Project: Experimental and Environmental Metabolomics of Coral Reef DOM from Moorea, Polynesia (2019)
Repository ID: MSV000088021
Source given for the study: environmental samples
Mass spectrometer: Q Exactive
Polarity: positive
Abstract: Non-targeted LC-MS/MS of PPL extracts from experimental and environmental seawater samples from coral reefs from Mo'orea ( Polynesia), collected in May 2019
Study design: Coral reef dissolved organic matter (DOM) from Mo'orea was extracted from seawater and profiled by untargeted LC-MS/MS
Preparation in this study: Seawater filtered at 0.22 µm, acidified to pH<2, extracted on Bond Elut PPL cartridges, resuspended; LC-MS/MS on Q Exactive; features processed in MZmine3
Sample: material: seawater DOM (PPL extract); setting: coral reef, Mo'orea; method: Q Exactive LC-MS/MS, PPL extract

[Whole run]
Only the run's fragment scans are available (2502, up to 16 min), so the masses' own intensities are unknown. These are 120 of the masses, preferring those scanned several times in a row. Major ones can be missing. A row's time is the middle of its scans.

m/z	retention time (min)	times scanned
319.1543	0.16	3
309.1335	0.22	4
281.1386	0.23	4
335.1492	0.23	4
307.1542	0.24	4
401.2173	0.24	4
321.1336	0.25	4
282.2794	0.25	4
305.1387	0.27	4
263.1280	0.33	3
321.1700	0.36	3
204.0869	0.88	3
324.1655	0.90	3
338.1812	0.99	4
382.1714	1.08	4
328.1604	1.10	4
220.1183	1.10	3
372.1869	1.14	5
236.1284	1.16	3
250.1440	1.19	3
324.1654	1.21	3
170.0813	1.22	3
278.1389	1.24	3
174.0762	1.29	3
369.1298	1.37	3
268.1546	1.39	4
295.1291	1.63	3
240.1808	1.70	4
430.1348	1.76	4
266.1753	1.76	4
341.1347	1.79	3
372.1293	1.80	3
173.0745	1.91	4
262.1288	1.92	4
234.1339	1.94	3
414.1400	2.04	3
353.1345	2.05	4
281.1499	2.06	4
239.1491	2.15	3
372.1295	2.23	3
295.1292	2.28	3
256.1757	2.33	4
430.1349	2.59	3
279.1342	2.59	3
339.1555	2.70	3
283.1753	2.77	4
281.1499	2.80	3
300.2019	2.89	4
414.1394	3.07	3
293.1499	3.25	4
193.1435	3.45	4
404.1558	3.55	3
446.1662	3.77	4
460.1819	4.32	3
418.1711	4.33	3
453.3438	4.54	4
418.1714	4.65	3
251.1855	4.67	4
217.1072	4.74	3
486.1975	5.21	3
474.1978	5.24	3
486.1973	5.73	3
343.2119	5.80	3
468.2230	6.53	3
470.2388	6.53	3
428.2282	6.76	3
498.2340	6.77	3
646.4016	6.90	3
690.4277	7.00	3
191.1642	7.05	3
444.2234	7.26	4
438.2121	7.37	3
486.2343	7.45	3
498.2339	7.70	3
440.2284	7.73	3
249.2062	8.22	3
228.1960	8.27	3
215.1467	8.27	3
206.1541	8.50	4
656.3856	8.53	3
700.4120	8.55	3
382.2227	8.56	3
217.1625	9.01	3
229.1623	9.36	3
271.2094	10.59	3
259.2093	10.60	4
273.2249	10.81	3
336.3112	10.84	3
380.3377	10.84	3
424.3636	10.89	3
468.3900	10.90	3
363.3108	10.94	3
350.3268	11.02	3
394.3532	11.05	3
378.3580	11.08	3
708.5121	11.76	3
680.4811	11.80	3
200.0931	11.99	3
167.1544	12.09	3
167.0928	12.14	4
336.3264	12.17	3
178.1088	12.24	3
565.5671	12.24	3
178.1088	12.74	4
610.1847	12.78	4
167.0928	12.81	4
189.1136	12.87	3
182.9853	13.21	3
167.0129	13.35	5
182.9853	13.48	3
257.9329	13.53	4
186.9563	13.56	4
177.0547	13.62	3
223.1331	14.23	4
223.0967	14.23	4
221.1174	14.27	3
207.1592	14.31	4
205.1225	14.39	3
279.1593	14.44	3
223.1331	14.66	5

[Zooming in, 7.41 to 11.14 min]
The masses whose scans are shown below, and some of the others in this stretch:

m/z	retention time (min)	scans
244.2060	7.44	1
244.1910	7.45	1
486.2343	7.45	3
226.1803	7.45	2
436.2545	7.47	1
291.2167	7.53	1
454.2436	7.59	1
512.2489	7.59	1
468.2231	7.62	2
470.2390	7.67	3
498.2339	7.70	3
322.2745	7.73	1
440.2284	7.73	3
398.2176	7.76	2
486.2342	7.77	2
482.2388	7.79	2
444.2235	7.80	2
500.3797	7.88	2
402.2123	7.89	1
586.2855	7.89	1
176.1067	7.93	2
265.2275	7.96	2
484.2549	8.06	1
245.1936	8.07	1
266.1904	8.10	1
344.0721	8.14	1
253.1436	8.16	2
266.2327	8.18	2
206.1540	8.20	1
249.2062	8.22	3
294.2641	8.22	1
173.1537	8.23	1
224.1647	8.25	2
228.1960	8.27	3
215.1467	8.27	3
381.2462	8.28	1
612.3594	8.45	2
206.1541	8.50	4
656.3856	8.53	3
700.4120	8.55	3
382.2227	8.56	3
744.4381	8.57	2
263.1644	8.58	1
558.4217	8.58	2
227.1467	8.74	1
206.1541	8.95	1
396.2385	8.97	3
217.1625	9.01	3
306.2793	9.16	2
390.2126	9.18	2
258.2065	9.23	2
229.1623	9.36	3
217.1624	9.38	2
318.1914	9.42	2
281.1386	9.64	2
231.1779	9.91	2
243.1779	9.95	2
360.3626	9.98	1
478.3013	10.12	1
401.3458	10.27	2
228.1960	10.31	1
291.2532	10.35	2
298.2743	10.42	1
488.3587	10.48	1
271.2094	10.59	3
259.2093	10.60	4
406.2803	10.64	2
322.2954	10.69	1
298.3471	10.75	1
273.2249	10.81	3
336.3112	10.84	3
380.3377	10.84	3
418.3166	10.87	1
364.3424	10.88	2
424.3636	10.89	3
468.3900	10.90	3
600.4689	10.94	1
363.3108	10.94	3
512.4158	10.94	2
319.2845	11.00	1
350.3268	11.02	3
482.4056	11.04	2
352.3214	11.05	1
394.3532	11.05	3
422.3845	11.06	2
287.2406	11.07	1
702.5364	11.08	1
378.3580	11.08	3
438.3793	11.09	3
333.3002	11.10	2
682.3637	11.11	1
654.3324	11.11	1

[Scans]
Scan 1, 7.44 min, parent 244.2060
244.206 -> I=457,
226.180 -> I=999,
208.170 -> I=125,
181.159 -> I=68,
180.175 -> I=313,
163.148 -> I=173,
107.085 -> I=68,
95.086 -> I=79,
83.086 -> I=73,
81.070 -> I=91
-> Ion formula C17H26N+; adduct and structure open. A better scan would help confirm this. Some main peaks are unassigned, so the spectrum may be mixed.

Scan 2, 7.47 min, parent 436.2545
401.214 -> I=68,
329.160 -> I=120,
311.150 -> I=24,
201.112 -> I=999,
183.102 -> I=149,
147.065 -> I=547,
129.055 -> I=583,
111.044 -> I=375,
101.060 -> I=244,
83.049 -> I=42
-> Tentatively (AA-BD)2 linear, O=C(O)CCCCC(=O)OCCCCOC(=O)CCCCC(=O)OCCCCO (C20H34O9, [M+NH4]+). Estimated probability 0.63.
Ranked candidates for C20H34O9 [M+NH4]+: (AA-BD)2 linear, O=C(O)CCCCC(=O)OCCCCOC(=O)CCCCC(=O)OCCCCO: 0.63; none of these: 0.37
Assigned peaks: 201.112: C10H17O4+; 183.102: C10H15O3+; 147.065: C6H11O4+; 129.055: C6H9O3+; 111.044: C6H7O2+; 101.060: C5H9O2+; 83.049: C5H7O+

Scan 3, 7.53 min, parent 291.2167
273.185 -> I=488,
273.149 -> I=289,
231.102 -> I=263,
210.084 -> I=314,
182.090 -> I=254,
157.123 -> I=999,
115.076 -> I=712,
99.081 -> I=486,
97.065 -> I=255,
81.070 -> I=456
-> Tentative composition C15H31O5+. A better scan would help confirm this. Estimated probability 0.74.
Assigned peaks: 157.123: C9H17O2+; 115.076: C6H11O2+; 99.081: C6H11O+; 97.065: C6H9O+; 81.070: C6H9+

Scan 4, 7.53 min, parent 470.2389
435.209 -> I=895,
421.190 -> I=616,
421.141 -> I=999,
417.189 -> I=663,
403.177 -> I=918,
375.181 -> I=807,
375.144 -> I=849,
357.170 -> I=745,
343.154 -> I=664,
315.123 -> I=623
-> Likely formula C23H32O9 ([M+NH4]+, ion C23H36NO9+).

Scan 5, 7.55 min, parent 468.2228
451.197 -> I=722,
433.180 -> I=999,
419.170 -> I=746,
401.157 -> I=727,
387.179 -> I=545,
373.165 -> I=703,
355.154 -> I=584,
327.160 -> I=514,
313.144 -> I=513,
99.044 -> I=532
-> Ion formula C23H34NO9+; adduct and structure open. Estimated probability 1.00.
Assigned peaks: 451.197: C23H31O9+; 419.170: C22H27O8+; 373.165: C21H25O6+; 355.154: C21H23O5+; 327.160: C20H23O4+; 99.044: C5H7O2+

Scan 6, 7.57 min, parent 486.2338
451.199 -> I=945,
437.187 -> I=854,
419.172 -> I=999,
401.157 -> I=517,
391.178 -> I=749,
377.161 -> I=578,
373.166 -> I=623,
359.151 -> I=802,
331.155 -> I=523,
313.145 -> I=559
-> Likely formula C23H32O10 ([M+NH4]+, ion C23H36NO10+).

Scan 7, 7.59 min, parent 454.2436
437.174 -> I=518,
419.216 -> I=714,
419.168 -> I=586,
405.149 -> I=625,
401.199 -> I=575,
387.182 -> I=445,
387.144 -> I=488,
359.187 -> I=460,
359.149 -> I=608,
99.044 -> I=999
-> Likely formula C23H32O8 ([M+NH4]+, ion C23H36NO8+).

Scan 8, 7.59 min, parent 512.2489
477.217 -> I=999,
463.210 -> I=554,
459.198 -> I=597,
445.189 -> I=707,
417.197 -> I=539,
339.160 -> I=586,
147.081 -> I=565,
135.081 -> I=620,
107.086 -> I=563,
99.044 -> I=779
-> Likely formula C25H34O10 ([M+NH4]+, ion C25H38NO10+). A better scan would help confirm this. Estimated probability 0.92.
Assigned peaks: 147.081: C10H11O+; 135.081: C9H11O+; 107.086: C8H11+; 99.044: C5H7O2+

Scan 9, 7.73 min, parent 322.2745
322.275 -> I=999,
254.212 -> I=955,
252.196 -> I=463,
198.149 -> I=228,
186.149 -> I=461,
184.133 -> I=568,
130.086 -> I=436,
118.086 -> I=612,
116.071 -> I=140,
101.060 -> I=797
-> Likely formula C20H35NO2 ([M+H]+, ion C20H36NO2+). Estimated probability 0.89.
Assigned peaks: 322.275: C20H36NO2+ precursor; 254.212: C15H28NO2+; 252.196: C15H26NO2+; 198.149: C11H20NO2+; 186.149: C10H20NO2+; 184.133: C10H18NO2+; 130.086: C6H12NO2+; 118.086: C5H12NO2+; 116.071: C5H10NO2+; 101.060: C5H9O2+

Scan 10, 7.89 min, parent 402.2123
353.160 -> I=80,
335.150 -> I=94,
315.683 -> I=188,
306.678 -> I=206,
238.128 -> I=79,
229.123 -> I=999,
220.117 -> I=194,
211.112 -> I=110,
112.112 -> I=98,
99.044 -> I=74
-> Likely formula C19H28O8 ([M+NH4]+, ion C19H32NO8+).

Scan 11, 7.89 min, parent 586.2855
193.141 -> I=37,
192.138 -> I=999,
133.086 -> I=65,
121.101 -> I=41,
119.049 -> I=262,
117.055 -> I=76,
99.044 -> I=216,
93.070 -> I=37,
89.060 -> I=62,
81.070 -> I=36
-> Low-mass fragments fit 133.086 C6H13O3+, 117.055 C5H9O3+, 99.044 C5H7O2+, 89.060 C4H9O2+. Formula candidates: C28H44NO12+ 0.49. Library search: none.

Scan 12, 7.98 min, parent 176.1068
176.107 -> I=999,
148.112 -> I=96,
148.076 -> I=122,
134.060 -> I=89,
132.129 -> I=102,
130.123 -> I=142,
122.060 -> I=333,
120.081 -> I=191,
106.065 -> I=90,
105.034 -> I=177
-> Tentative composition C11H14NO+. A better scan would help confirm this. Estimated probability 0.84.
Assigned peaks: 176.107: C11H14NO+ precursor; 148.112: C10H14N+; 148.076: C9H10NO+; 134.060: C8H8NO+; 122.060: C7H8NO+; 120.081: C8H10N+; 106.065: C7H8N+; 105.034: C7H5O+

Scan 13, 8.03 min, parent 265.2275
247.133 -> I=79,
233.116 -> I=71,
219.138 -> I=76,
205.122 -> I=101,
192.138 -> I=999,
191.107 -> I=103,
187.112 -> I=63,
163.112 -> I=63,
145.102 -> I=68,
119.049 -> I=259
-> Tentative composition C16H29N2O+. This spectrum alone may not be enough to confirm it. Estimated probability 0.73.
Assigned peaks: 192.138: C12H18NO+; 163.112: C11H15O+; 145.102: C11H13+; 119.049: C8H7O+

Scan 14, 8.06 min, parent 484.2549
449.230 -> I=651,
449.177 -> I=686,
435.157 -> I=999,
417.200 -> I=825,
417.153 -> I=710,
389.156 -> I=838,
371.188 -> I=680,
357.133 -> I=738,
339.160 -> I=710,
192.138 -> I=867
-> Ion formula C24H38NO9+; adduct and structure open. A better scan would help confirm this.

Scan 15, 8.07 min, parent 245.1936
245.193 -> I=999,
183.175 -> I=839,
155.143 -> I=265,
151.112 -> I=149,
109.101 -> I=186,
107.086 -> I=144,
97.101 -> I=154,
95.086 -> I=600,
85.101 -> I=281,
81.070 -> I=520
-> Tentative composition C14H29OS+. Estimated probability 0.56.
Ranked candidates for C14H29OS [M]+: CCCCCCCCCC(=O)CC[S+](C)C (in silico): 0.16; none of these: 0.84
Assigned peaks: 245.193: C14H29OS+ precursor; 183.175: C12H23O+; 155.143: C10H19O+; 109.101: C8H13+; 107.086: C8H11+; 97.101: C7H13+; 95.086: C7H11+; 85.101: C6H13+; 81.070: C6H9+

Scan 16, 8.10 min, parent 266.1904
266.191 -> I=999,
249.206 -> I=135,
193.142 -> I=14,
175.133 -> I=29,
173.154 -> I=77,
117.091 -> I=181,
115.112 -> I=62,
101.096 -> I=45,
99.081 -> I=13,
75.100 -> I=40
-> Low-mass fragments fit 173.154 C10H21O2+, 117.091 C6H13O2+, 115.112 C7H15O+, 101.096 C6H13O+. No formula scored well. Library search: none.

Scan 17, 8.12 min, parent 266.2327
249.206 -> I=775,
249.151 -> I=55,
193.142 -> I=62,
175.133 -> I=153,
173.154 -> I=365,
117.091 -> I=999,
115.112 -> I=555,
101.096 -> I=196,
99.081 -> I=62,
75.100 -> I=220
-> Tentatively Tri(propylene glycol) butyl ether, CCCCOCC(C)OCC(C)OCC(C)O or a related isomer (C13H28O4, [M+NH4]+). Estimated probability 0.55. Class: Organooxygen compounds.
Assigned peaks: 249.206: C13H29O4+; 173.154: C10H21O2+; 117.091: C6H13O2+; 115.112: C7H15O+; 101.096: C6H13O+; 99.081: C6H11O+

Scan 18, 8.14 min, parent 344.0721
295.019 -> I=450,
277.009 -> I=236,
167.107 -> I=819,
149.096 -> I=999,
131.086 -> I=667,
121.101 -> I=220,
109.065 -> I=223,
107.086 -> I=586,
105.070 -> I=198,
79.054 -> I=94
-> Low-mass fragments fit 131.086 C10H11+, 121.101 C9H13+, 109.065 C7H9O+, 107.086 C8H11+, 105.070 C8H9+, 79.054 C6H7+. Formula candidates: C15H19ClNO4S+ 0.11. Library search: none.

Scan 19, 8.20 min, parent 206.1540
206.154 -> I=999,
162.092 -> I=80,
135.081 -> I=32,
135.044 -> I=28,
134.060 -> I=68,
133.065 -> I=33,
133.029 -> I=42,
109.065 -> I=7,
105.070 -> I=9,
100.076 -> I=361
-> Likely formula C13H19NO ([M+H]+, ion C13H20NO+). Estimated probability 0.70.
Assigned peaks: 206.154: C13H20NO+ precursor; 162.092: C10H12NO+; 135.081: C9H11O+; 134.060: C8H8NO+; 133.065: C9H9O+; 100.076: C5H10NO+

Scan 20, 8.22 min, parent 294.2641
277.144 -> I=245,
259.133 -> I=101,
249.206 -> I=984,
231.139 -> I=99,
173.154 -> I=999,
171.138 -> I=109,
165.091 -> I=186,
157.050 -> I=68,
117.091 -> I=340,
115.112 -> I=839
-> Likely formula C15H32O4 ([M+NH4]+, ion C15H36NO4+). Estimated probability 0.90.
Ranked candidates for C15H32O4 [M+NH4]+: 1-[2-[2-(2-ethoxypropoxy)propoxy]propoxy]butane, CCCCOCC(C)OCC(C)OCC(C)OCC: 0.11; none of these: 0.89
Assigned peaks: 249.206: C13H29O4+; 117.091: C6H13O2+; 115.112: C7H15O+

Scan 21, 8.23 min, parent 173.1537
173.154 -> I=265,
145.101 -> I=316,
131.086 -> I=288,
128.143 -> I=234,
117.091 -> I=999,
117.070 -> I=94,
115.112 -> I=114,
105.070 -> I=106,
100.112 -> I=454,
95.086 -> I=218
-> Likely formula C10H20O2 ([M+H]+, ion C10H21O2+).

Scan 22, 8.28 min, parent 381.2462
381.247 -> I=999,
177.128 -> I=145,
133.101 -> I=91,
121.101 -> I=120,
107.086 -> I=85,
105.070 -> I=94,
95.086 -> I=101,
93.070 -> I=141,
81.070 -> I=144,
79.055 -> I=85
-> Formula candidates: C22H37O3S+ 0.53. Under C22H37O3S+: assigned ions: 177.128 C12H17O+, 133.101 C10H13+, 121.101 C9H13+, 107.086 C8H11+, 105.070 C8H9+, 95.086 C7H11+, 93.070 C7H9+, 81.070 C6H9+, 79.055 C6H7+. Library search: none.

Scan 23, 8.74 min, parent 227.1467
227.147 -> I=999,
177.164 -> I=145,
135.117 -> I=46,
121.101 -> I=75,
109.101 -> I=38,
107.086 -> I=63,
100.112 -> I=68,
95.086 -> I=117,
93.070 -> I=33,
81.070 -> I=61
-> Likely formula C13H22OS ([M+H]+, ion C13H23OS+). Estimated probability 0.88.
Assigned peaks: 227.147: C13H23OS+ precursor; 177.164: C13H21+; 135.117: C10H15+; 121.101: C9H13+; 109.101: C8H13+; 107.086: C8H11+; 95.086: C7H11+; 93.070: C7H9+; 81.070: C6H9+

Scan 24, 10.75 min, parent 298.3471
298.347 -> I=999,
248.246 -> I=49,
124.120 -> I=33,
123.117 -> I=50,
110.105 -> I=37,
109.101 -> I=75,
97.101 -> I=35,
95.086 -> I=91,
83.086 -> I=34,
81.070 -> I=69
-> Tentative composition C20H44N+.

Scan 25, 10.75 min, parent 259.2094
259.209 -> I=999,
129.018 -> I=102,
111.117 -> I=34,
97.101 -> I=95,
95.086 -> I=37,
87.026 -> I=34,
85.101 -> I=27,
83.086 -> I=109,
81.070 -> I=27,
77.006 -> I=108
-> Likely formula C15H30OS ([M+H]+, ion C15H31OS+). Estimated probability 0.90.
Assigned peaks: 259.209: C15H31OS+ precursor; 111.117: C8H15+; 97.101: C7H13+; 95.086: C7H11+; 87.026: C4H7S+; 85.101: C6H13+; 83.086: C6H11+; 81.070: C6H9+; 77.006: C2H5OS+

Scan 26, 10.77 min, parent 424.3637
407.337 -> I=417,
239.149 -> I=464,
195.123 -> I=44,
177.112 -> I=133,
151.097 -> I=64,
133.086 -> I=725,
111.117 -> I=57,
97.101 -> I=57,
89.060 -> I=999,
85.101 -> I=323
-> [M+NH4]+ of C22H46O6; probably Laureth-5, CCCCCCCCCCCCOCCOCCOCCOCCOCCO or a near isomer. Estimated probability 0.81. Class: Organooxygen compounds.
Assigned peaks: 407.337: C22H47O6+; 239.149: C10H23O6+; 195.123: C8H19O5+; 151.097: C6H15O4+; 111.117: C8H15+; 97.101: C7H13+; 85.101: C6H13+

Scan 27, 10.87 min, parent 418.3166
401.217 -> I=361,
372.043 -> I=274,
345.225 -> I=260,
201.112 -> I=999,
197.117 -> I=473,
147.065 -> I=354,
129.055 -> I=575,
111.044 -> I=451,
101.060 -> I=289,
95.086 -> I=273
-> Likely formula C22H40O6 ([M+NH4]+, ion C22H44NO6+). Estimated probability 0.80.
Assigned peaks: 201.112: C10H17O4+; 197.117: C11H17O3+; 147.065: C6H11O4+; 129.055: C6H9O3+; 111.044: C6H7O2+; 101.060: C5H9O2+; 95.086: C7H11+

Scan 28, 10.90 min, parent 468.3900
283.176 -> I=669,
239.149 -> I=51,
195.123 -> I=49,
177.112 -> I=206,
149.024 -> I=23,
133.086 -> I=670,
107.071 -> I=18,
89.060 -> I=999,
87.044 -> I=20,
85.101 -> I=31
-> Likely formula C24H50O7 ([M+NH4]+, ion C24H54NO7+). Estimated probability 0.84. Class: Organooxygen compounds.
Ranked candidates for C24H50O7 [M+NH4]+: Hexaethylene glycol monododecyl ether, CCCCCCCCCCCCOCCOCCOCCOCCOCCOCCO: 0.38; CCCCCCCCCCC(C)OCCOCCOCCOCCOCCOCCO (in silico): 0.05; none of these: 0.57
Assigned peaks: 283.176: C12H27O7+; 239.149: C10H23O6+; 195.123: C8H19O5+

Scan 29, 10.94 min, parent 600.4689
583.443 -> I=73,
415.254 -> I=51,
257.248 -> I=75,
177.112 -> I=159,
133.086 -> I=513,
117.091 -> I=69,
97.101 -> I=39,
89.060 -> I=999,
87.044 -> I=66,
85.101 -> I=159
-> Tentatively CCCCCCCCCCOCC(C)OCC(C)OCCOCCOCCOCCOCCOCCOCCO or a related isomer (C30H62O10, [M+NH4]+). Estimated probability 0.50. Class: Organooxygen compounds.
Assigned peaks: 583.443: C30H63O10+; 415.254: C18H39O10+; 257.248: C16H33O2+; 177.112: C8H17O4+; 133.086: C6H13O3+; 117.091: C6H13O2+; 89.060: C4H9O2+; 87.044: C4H7O2+; 85.101: C6H13+

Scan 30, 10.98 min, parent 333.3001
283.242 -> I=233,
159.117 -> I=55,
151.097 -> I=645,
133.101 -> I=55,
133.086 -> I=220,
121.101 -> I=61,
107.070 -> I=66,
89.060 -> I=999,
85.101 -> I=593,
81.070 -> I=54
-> Tentatively 2-[2-(2-tridecoxyethoxy)ethoxy]ethanol, CCCCCCCCCCCCCOCCOCCOCCO or a related isomer (C19H40O4, [M+H]+). Estimated probability 0.51. Class: Organooxygen compounds.
Ranked candidates for C19H40O4 [M+H]+: 2-[2-(2-tridecoxyethoxy)ethoxy]ethanol, CCCCCCCCCCCCCOCCOCCOCCO: 0.18; none of these: 0.82
Assigned peaks: 151.097: C6H15O4+; 133.101: C10H13+; 121.101: C9H13+; 107.070: C4H11O3+; 85.101: C6H13+; 81.070: C6H9+

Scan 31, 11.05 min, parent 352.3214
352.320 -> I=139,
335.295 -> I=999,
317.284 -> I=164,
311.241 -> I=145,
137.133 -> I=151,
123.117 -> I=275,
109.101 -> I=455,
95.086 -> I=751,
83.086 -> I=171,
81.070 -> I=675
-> A weak lead: FA 22:3, C22H38O2, [M+NH4]+. Estimated probability 0.55.
Assigned peaks: 352.320: C22H42NO2+ precursor; 335.295: C22H39O2+; 317.284: C22H37O+; 137.133: C10H17+; 123.117: C9H15+; 109.101: C8H13+; 95.086: C7H11+; 83.086: C6H11+; 81.070: C6H9+

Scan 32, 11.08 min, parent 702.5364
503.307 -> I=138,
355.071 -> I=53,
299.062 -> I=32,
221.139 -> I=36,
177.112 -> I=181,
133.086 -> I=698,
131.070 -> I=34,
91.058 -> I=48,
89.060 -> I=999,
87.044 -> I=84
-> Tentative composition C35H76NO12+. Estimated probability 0.58.
Ranked candidates for C35H72O12 [M+NH4]+: CCCCCCCCCCCCCOCCOCCOCCOCCOCCOCCOCCOCCOCCOCCOCCO: 0.41; none of these: 0.59
Assigned peaks: 503.307: C22H47O12+; 177.112: C8H17O4+; 133.086: C6H13O3+; 89.060: C4H9O2+; 87.044: C4H7O2+

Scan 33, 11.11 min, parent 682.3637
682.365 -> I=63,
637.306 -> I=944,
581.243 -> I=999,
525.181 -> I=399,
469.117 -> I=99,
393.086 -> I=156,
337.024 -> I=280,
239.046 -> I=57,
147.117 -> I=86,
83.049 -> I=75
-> Losses from the precursor: C2H7N to 637.306. Low-mass fragments fit 147.117 C11H15+, 83.049 C5H7O+. No formula scored well. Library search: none.

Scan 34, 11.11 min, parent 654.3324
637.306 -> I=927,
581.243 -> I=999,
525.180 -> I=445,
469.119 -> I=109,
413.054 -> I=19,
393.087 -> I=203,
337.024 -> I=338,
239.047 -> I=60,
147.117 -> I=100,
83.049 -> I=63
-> Tentatively CC(C)(C)c1ccc(OP2(=O)OCC3(CO2)COP(=O)(Oc2ccc(C(C)(C)C)cc2C(C)(C)C)OC3)c(C(C)(C)C)c1 (C33H50O8P2, [M+NH4]+). Estimated probability 0.66. Class: Organic phosphoric acids and derivatives.
Ranked candidates for C33H50O8P2 [M+NH4]+: CC(C)(C)c1ccc(OP2(=O)OCC3(CO2)COP(=O)(Oc2ccc(C(C)(C)C)cc2C(C)(C)C)OC3)c(C(C)(C)C)c1: 0.66; none of these: 0.34
Assigned peaks: 637.306: C33H51O8P2+; 581.243: C29H43O8P2+; 525.180: C25H35O8P2+; 469.119: C21H27O8P2+; 393.087: C15H23O8P2+; 337.024: C11H15O8P2+; 239.047: C11H12O4P+; 147.117: C11H15+; 83.049: C5H7O+

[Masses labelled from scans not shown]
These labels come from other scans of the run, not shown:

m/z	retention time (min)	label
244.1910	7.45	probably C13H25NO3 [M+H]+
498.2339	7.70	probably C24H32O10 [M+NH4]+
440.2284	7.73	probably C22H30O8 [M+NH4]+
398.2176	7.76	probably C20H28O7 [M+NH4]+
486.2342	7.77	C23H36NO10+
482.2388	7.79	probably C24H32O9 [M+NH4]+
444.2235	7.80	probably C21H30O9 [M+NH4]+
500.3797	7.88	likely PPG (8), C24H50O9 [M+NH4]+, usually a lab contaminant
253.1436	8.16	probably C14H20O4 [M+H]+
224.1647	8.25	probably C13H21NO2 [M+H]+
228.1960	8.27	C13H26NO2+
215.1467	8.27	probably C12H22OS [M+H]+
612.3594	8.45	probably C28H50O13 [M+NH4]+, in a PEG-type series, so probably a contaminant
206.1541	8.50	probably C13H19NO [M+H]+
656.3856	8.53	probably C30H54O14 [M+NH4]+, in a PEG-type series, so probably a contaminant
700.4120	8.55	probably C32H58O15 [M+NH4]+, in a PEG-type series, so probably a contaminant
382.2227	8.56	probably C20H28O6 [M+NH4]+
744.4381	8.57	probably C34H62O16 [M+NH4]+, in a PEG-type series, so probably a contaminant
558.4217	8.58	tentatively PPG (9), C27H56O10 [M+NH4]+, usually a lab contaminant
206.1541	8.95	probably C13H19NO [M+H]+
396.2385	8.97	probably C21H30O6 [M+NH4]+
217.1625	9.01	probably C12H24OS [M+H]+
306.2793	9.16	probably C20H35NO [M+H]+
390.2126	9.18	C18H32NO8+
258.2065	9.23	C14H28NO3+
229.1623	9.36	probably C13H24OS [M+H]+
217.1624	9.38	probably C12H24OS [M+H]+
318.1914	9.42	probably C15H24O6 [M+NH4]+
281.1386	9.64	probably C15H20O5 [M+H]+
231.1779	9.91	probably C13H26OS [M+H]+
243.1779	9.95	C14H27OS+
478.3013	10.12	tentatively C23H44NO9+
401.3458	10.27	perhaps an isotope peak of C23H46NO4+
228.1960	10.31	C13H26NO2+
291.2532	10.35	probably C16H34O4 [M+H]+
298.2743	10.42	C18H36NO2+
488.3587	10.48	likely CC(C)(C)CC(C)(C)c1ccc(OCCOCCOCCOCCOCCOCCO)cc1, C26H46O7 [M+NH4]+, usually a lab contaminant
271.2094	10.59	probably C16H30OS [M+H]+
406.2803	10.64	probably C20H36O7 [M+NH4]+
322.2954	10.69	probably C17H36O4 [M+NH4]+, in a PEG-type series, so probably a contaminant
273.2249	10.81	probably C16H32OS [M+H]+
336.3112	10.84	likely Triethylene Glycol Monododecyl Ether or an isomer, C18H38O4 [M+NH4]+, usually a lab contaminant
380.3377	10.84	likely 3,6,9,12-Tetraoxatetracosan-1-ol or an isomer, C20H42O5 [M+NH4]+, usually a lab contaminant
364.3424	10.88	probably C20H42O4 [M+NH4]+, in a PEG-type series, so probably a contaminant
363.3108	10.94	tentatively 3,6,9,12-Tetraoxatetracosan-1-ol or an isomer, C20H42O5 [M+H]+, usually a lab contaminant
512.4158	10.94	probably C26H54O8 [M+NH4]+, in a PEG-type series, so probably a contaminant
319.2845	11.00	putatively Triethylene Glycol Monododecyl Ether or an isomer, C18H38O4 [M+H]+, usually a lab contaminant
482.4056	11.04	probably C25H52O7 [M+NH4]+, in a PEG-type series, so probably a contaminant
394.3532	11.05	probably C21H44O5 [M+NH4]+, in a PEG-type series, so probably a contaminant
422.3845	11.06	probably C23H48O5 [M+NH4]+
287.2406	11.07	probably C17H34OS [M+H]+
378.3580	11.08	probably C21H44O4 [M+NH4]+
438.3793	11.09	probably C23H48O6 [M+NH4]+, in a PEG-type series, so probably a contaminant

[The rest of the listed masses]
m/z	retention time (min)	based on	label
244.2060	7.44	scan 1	probably C17H26N+ (the spectrum may be mixed)
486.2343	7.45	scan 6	probably C23H32O10 [M+NH4]+
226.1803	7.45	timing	probably [M+H-H2O]+ of the molecule that gives 244.1910 (C13H25NO3)
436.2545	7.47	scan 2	tentatively (AA-BD)2 linear, C20H34O9 [M+NH4]+, usually a lab contaminant
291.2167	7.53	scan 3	tentatively C15H31O5+
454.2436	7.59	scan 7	probably C23H32O8 [M+NH4]+
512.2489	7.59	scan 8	probably C25H34O10 [M+NH4]+
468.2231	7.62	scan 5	C23H34NO9+
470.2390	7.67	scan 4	probably C23H32O9 [M+NH4]+
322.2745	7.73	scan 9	probably C20H35NO2 [M+H]+
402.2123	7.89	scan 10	probably C19H28O8 [M+NH4]+
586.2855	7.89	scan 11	unassigned
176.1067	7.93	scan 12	tentatively C11H14NO+
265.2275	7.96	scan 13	tentatively C16H29N2O+
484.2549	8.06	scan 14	probably C24H38NO9+
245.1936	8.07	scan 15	tentatively C14H29OS+
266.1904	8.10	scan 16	unassigned
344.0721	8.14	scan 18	unassigned
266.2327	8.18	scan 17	tentatively Tri(propylene glycol) butyl ether or an isomer, C13H28O4 [M+NH4]+, usually a lab contaminant
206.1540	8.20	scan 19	probably C13H19NO [M+H]+
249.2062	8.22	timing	probably [M+H]+ of the molecule that gives 266.2327 (tentatively Tri(propylene glycol) butyl ether or an isomer), usually a lab contaminant
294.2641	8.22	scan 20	probably C15H32O4 [M+NH4]+
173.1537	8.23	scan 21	probably C10H20O2 [M+H]+
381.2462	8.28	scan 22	unassigned
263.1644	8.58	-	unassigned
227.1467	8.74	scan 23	probably C13H22OS [M+H]+
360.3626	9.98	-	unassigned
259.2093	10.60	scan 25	probably C15H30OS [M+H]+
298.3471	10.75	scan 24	tentatively C20H44N+
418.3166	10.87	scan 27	probably C22H40O6 [M+NH4]+
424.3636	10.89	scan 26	likely Laureth-5 or an isomer, C22H46O6 [M+NH4]+, usually a lab contaminant
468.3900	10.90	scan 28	probably C24H50O7 [M+NH4]+, in a PEG-type series, so probably a contaminant
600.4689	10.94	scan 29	tentatively CCCCCCCCCCOCC(C)OCC(C)OCCOCCOCCOCCOCCOCCOCCO or an isomer, C30H62O10 [M+NH4]+, usually a lab contaminant
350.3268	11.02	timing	probably [M+NH4]+ of the molecule that gives 333.3002 (tentatively 2-[2-(2-tridecoxyethoxy)ethoxy]ethanol or an isomer), usually a lab contaminant
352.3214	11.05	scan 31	tentatively FA 22:3, C22H38O2 [M+NH4]+
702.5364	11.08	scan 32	tentatively C35H76NO12+
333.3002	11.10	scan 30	tentatively 2-[2-(2-tridecoxyethoxy)ethoxy]ethanol or an isomer, C19H40O4 [M+H]+, usually a lab contaminant
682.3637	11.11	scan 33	unassigned
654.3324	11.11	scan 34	tentatively CC(C)(C)c1ccc(OP2(=O)OCC3(CO2)COP(=O)(Oc2ccc(C(C)(C)C)cc2C(C)(C)C)OC3)c(C(C)(C)C)c1, C33H50O8P2 [M+NH4]+, usually a lab contaminant

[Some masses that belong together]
- At 7.45 min, 2 masses probably come from one molecule, C13H25NO3: 244.1910 [M+H]+ and 226.1803 [M+H-H2O]+.
- At 8.18 min, 2 masses probably come from one molecule, tentatively Tri(propylene glycol) butyl ether or an isomer (C13H28O4), usually a lab contaminant: 266.2327 [M+NH4]+ and 249.2062 [M+H]+.
- At 11.10 min, 2 masses probably come from one molecule, tentatively 2-[2-(2-tridecoxyethoxy)ethoxy]ethanol or an isomer (C19H40O4), usually a lab contaminant: 333.3002 [M+H]+ and 350.3268 [M+NH4]+.